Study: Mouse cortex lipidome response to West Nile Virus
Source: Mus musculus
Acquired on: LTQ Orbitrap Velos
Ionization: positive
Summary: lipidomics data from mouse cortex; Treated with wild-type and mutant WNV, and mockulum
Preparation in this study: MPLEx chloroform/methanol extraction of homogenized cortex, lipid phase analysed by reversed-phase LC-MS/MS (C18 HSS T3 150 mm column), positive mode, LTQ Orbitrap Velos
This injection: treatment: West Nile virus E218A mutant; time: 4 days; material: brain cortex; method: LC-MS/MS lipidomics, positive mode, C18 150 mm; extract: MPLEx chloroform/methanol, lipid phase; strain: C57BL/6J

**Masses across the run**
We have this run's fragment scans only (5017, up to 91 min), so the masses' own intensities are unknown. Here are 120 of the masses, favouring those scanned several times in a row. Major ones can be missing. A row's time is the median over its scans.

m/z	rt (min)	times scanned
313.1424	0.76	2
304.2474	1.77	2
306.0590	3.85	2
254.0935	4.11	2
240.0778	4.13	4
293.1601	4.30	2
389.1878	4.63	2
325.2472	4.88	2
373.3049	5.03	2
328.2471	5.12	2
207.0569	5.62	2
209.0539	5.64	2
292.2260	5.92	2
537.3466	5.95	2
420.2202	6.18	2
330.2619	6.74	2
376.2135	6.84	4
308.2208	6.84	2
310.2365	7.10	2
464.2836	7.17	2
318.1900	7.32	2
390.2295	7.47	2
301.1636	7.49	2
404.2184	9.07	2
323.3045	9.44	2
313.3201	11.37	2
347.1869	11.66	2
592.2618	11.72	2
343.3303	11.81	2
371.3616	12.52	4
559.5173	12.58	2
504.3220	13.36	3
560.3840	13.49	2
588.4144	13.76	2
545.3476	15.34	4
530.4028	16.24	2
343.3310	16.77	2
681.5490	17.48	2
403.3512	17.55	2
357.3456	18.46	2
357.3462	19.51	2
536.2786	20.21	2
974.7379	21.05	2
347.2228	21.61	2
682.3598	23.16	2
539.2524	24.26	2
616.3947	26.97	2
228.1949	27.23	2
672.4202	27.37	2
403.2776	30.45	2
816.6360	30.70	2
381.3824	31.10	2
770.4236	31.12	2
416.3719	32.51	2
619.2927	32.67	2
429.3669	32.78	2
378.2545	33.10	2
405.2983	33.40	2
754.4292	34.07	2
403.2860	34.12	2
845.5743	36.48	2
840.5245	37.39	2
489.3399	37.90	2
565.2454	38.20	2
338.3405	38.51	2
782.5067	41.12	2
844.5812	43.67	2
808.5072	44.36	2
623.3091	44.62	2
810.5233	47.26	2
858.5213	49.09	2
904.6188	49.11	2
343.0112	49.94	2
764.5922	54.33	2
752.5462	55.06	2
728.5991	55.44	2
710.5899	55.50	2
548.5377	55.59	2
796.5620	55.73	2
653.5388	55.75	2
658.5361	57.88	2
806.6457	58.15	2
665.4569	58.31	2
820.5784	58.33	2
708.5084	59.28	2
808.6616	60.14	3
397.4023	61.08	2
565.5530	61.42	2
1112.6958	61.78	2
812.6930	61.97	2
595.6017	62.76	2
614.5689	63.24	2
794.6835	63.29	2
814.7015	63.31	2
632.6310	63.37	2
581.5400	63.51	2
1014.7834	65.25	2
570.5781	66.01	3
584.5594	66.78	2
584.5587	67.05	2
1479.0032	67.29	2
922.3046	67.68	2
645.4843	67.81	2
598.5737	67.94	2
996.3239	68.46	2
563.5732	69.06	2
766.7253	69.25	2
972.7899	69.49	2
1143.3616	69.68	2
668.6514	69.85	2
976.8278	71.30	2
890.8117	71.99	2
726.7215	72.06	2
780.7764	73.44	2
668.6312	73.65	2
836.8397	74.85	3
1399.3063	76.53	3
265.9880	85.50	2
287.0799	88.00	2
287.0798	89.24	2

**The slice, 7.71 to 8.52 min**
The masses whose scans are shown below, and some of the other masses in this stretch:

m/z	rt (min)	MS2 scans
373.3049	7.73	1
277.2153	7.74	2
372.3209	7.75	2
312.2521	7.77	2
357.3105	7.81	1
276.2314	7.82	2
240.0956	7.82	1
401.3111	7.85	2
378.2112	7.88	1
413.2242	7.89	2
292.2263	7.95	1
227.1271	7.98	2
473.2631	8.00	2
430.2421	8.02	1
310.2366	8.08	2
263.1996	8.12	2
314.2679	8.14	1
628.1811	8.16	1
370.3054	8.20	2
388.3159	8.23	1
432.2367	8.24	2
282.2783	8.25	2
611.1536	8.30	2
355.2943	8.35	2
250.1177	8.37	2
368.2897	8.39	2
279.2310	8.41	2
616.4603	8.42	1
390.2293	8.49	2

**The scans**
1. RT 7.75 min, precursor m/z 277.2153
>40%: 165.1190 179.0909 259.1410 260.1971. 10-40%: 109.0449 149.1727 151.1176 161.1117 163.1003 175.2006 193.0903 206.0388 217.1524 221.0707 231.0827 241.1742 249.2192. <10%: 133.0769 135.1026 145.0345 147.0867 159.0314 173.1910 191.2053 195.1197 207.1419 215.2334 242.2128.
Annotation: Tentative composition C18H29O2+. This scan alone may not settle the call. Much of the strong signal is not assigned to this ion.

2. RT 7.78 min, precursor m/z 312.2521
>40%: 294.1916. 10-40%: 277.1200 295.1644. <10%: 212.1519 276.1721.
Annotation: Tentative composition C18H34NO3+. This ion alone may not settle the call. Much of the strong signal is not assigned to this ion.

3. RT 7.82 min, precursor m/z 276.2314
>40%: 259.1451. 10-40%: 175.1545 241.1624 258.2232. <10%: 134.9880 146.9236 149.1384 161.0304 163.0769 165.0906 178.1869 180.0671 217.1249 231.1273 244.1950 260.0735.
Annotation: Ion formula C18H30NO+; adduct and structure open. This scan alone may not settle the call. Much of the strong signal is not assigned to this ion.

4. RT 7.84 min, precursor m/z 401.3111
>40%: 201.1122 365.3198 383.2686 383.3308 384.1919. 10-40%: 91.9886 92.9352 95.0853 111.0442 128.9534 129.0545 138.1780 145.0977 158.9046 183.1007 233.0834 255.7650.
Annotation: Fragments with one fitting formula: 129.0545 C6H9O3+, 111.0442 C6H7O2+, 95.0853 C7H11+.

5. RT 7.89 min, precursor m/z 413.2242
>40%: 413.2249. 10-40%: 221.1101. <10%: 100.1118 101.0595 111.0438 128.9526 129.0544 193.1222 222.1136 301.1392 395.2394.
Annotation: Fragments with one fitting formula: 129.0544 C6H9O3+, 111.0438 C6H7O2+, 101.0595 C5H9O2+, 100.1118 C6H14N+.

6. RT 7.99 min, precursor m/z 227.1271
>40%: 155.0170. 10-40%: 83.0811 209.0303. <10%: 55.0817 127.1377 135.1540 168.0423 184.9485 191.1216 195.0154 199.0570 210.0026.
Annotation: Tentative composition C12H19O4+. This scan alone may not settle the call. Much of the strong signal is not assigned to this ion.

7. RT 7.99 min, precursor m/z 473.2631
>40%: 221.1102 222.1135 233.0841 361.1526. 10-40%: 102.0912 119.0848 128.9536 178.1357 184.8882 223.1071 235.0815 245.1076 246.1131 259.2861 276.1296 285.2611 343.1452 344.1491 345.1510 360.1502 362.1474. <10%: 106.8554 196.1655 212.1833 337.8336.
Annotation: Fragments with one fitting formula: 119.0848 C9H11+, 102.0912 C5H12NO+.

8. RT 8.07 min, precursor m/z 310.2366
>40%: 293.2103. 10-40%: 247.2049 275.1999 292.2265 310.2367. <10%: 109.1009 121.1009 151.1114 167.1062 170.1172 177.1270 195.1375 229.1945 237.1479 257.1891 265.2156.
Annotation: Ion formula C18H32NO3+; adduct and structure open. Confidence 0.99.
Peak assignments: m/z 310.2367 C18H32NO3+ precursor | m/z 293.2103 C18H29O3+ (NH3 lost) | m/z 292.2265 C18H30NO2+ (H2O lost) | m/z 275.1999 C18H27O2+ (H2O + NH3 lost) | m/z 265.2156 C17H29O2+ (CH3NO lost) | m/z 257.1891 C18H25O+ (2 H2O + NH3 lost) | m/z 247.2049 C17H27O+ (CH5NO2 lost)

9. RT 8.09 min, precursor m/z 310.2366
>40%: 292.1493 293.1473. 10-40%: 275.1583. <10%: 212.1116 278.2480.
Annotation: Ion formula C18H32NO3+; adduct and structure open. This scan alone may not settle the call. Much of the strong signal is not assigned to this ion.

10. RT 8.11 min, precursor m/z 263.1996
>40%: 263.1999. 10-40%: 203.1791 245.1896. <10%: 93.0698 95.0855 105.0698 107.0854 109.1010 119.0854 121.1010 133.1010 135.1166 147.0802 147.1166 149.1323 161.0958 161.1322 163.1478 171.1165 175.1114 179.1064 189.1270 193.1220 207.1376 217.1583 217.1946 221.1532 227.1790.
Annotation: Ion formula C17H27O2+; adduct and structure open. Confidence 1.00.
Peak assignments: m/z 263.1999 C17H27O2+ precursor | m/z 245.1896 C17H25O+ (H2O lost) | m/z 227.1790 C17H23+ (2 H2O lost) | m/z 221.1532 C14H21O2+ (C3H6 lost) | m/z 217.1946 C16H25+ (CH2O2 lost) | m/z 217.1583 C15H21O+ (C2H6O lost) | m/z 207.1376 C13H19O2+ (C4H8 lost) | m/z 203.1791 C15H23+ (C2H4O2 lost) | m/z 193.1220 C12H17O2+ (C5H10 lost) | m/z 189.1270 C13H17O+ (C4H10O lost) | m/z 179.1064 C11H15O2+ (C6H12 lost) | m/z 175.1114 C12H15O+ (C5H12O lost) | m/z 163.1478 C12H19+ | m/z 161.1322 C12H17+ | m/z 161.0958 C11H13O+ | m/z 149.1323 C11H17+ | m/z 147.1166 C11H15+ | m/z 147.0802 C10H11O+ | m/z 135.1166 C10H15+ | m/z 133.1010 C10H13+ | m/z 121.1010 C9H13+ | m/z 119.0854 C9H11+ | m/z 109.1010 C8H13+ | m/z 107.0854 C8H11+ | m/z 105.0698 C8H9+ | m/z 95.0855 C7H11+ | m/z 93.0698 C7H9+

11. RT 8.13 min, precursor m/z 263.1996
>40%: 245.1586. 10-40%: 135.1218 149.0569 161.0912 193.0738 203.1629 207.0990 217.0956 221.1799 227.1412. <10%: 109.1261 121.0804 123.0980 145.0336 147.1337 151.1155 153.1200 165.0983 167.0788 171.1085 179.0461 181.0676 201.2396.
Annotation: Ion formula C17H27O2+; adduct and structure open. This scan alone may not settle the call. Much of the strong signal is not assigned to this ion.

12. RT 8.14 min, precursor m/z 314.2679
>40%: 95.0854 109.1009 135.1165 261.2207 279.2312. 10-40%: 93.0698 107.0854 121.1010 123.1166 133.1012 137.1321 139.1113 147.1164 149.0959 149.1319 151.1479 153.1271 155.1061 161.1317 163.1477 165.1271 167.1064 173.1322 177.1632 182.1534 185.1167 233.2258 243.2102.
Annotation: Likely formula C18H32O3 ([M+NH4]+, ion C18H36NO3+). Confidence 0.93.
Peak assignments: m/z 279.2312 C18H31O2+ (H2O + NH3 lost) | m/z 261.2207 C18H29O+ (2 H2O + NH3 lost) | m/z 243.2102 C18H27+ | m/z 233.2258 C17H29+ | m/z 185.1167 C10H17O3+ | m/z 182.1534 C11H20NO+ | m/z 167.1064 C10H15O2+ | m/z 165.1271 C11H17O+ | m/z 163.1477 C12H19+ | m/z 161.1317 C12H17+ | m/z 155.1061 C9H15O2+ | m/z 153.1271 C10H17O+ | m/z 151.1479 C11H19+ | m/z 149.1319 C11H17+ | m/z 149.0959 C10H13O+ | m/z 147.1164 C11H15+ | m/z 139.1113 C9H15O+ | m/z 137.1321 C10H17+ | m/z 135.1165 C10H15+ | m/z 133.1012 C10H13+ | m/z 123.1166 C9H15+ | m/z 121.1010 C9H13+ | m/z 109.1009 C8H13+ | m/z 107.0854 C8H11+ | m/z 95.0854 C7H11+ | m/z 93.0698 C7H9+

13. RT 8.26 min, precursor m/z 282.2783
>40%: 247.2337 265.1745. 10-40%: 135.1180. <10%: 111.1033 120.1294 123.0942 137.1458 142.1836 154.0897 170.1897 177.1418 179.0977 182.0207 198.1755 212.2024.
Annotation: Tentative composition C18H36NO+. Much of the strong signal is not assigned to this ion.

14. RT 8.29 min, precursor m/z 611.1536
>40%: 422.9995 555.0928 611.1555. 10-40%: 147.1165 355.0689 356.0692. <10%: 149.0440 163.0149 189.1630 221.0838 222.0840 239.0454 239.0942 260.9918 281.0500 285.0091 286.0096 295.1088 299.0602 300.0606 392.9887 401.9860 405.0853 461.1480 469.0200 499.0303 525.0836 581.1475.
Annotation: Losses from the precursor: C4H8 to 555.0928. Fragments with one fitting formula: 147.1165 C11H15+.

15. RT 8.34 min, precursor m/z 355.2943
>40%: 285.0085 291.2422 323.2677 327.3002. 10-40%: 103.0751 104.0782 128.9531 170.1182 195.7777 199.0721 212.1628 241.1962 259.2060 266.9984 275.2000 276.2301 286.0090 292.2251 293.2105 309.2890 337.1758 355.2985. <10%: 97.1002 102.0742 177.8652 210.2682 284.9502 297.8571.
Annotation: Likely siloxane background ion. Confidence 0.95.

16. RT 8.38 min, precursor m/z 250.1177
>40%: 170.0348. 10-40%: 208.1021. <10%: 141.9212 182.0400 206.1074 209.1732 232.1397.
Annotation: Formula candidates: C12H16N3O3+ 0.16.

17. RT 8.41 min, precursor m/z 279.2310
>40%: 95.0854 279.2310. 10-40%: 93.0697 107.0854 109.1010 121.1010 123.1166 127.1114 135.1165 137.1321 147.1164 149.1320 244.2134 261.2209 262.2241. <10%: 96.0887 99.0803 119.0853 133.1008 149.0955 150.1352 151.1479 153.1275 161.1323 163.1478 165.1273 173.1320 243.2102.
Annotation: Ion formula C18H31O2+; adduct and structure open. Confidence 1.00.
Peak assignments: m/z 279.2310 C18H31O2+ precursor | m/z 261.2209 C18H29O+ (H2O lost) | m/z 243.2102 C18H27+ (2 H2O lost) | m/z 165.1273 C11H17O+ | m/z 163.1478 C12H19+ | m/z 161.1323 C12H17+ | m/z 153.1275 C10H17O+ | m/z 151.1479 C11H19+ | m/z 149.1320 C11H17+ | m/z 149.0955 C10H13O+ | m/z 147.1164 C11H15+ | m/z 137.1321 C10H17+ | m/z 135.1165 C10H15+ | m/z 133.1008 C10H13+ | m/z 127.1114 C8H15O+ | m/z 123.1166 C9H15+ | m/z 121.1010 C9H13+ | m/z 119.0853 C9H11+ | m/z 109.1010 C8H13+ | m/z 107.0854 C8H11+ | m/z 99.0803 C6H11O+ | m/z 95.0854 C7H11+ | m/z 93.0697 C7H9+

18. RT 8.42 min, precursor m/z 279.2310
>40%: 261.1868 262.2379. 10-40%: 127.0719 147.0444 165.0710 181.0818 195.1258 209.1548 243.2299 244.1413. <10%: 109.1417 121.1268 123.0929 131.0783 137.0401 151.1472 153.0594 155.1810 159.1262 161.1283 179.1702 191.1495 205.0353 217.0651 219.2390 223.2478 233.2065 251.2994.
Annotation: Ion formula C18H31O2+; adduct and structure open. This scan alone may not settle the call. Much of the strong signal is not assigned to this ion.

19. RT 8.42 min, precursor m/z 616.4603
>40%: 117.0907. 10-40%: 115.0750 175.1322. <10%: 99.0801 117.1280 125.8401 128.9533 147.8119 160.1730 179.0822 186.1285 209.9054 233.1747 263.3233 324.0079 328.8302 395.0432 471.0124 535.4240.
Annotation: PPG (10), CC(O)COC(C)COC(C)COC(C)COC(C)COC(C)COC(C)COC(C)COC(C)COC(C)CO or a close isomer (C30H62O11, [M+NH4]+). Confidence 0.92.
Possible structures for C30H62O11 [M+NH4]+ (probability): PPG (10), CC(O)COC(C)COC(C)COC(C)COC(C)COC(C)COC(C)COC(C)COC(C)COC(C)CO, p=0.46 | CC(O)COC(C)COC(C)COC(C)COC(C)COCC(C)OCC(C)OCC(C)OCC(C)OCC(C)O, p=0.10 | none of these, p=0.44
Peak assignments: m/z 233.1747 C12H25O4+ | m/z 175.1322 C9H19O3+ | m/z 117.0907 C6H13O2+ | m/z 115.0750 C6H11O2+

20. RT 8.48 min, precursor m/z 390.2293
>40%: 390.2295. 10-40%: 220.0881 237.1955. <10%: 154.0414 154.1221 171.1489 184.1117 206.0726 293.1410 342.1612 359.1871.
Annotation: Losses from the precursor: CH5N to 359.1871. Formula candidates: C22H33ClN3O+ 0.21.

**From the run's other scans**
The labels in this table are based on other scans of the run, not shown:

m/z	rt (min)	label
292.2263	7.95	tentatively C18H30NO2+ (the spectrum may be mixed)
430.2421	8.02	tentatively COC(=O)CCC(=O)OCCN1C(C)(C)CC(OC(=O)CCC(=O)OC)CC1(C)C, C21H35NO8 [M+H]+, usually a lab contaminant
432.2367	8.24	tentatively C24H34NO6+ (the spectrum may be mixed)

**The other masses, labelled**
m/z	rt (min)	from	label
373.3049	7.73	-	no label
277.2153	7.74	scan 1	tentatively C18H29O2+ (the spectrum may be mixed)
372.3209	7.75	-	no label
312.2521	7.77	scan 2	tentatively C18H34NO3+ (the spectrum may be mixed)
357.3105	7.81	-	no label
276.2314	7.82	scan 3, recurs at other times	probably C18H30NO+ (the spectrum may be mixed) (perhaps background, or a peak's tail)
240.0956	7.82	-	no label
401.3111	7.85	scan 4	no label
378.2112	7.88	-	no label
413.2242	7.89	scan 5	no label
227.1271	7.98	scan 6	tentatively C12H19O4+ (the spectrum may be mixed)
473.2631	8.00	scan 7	no label
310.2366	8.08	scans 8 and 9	C18H32NO3+
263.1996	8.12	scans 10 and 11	C17H27O2+
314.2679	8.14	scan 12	probably C18H32O3 [M+NH4]+
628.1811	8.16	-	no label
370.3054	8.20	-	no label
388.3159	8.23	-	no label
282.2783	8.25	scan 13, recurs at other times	tentatively C18H36NO+ (the spectrum may be mixed) (perhaps background, or a peak's tail)
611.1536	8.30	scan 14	no label
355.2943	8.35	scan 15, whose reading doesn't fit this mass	no label
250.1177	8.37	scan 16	no label
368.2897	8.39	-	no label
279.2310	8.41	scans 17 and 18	C18H31O2+
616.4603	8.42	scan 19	PPG (10) or an isomer, C30H62O11 [M+NH4]+, usually a lab contaminant
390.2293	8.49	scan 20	no label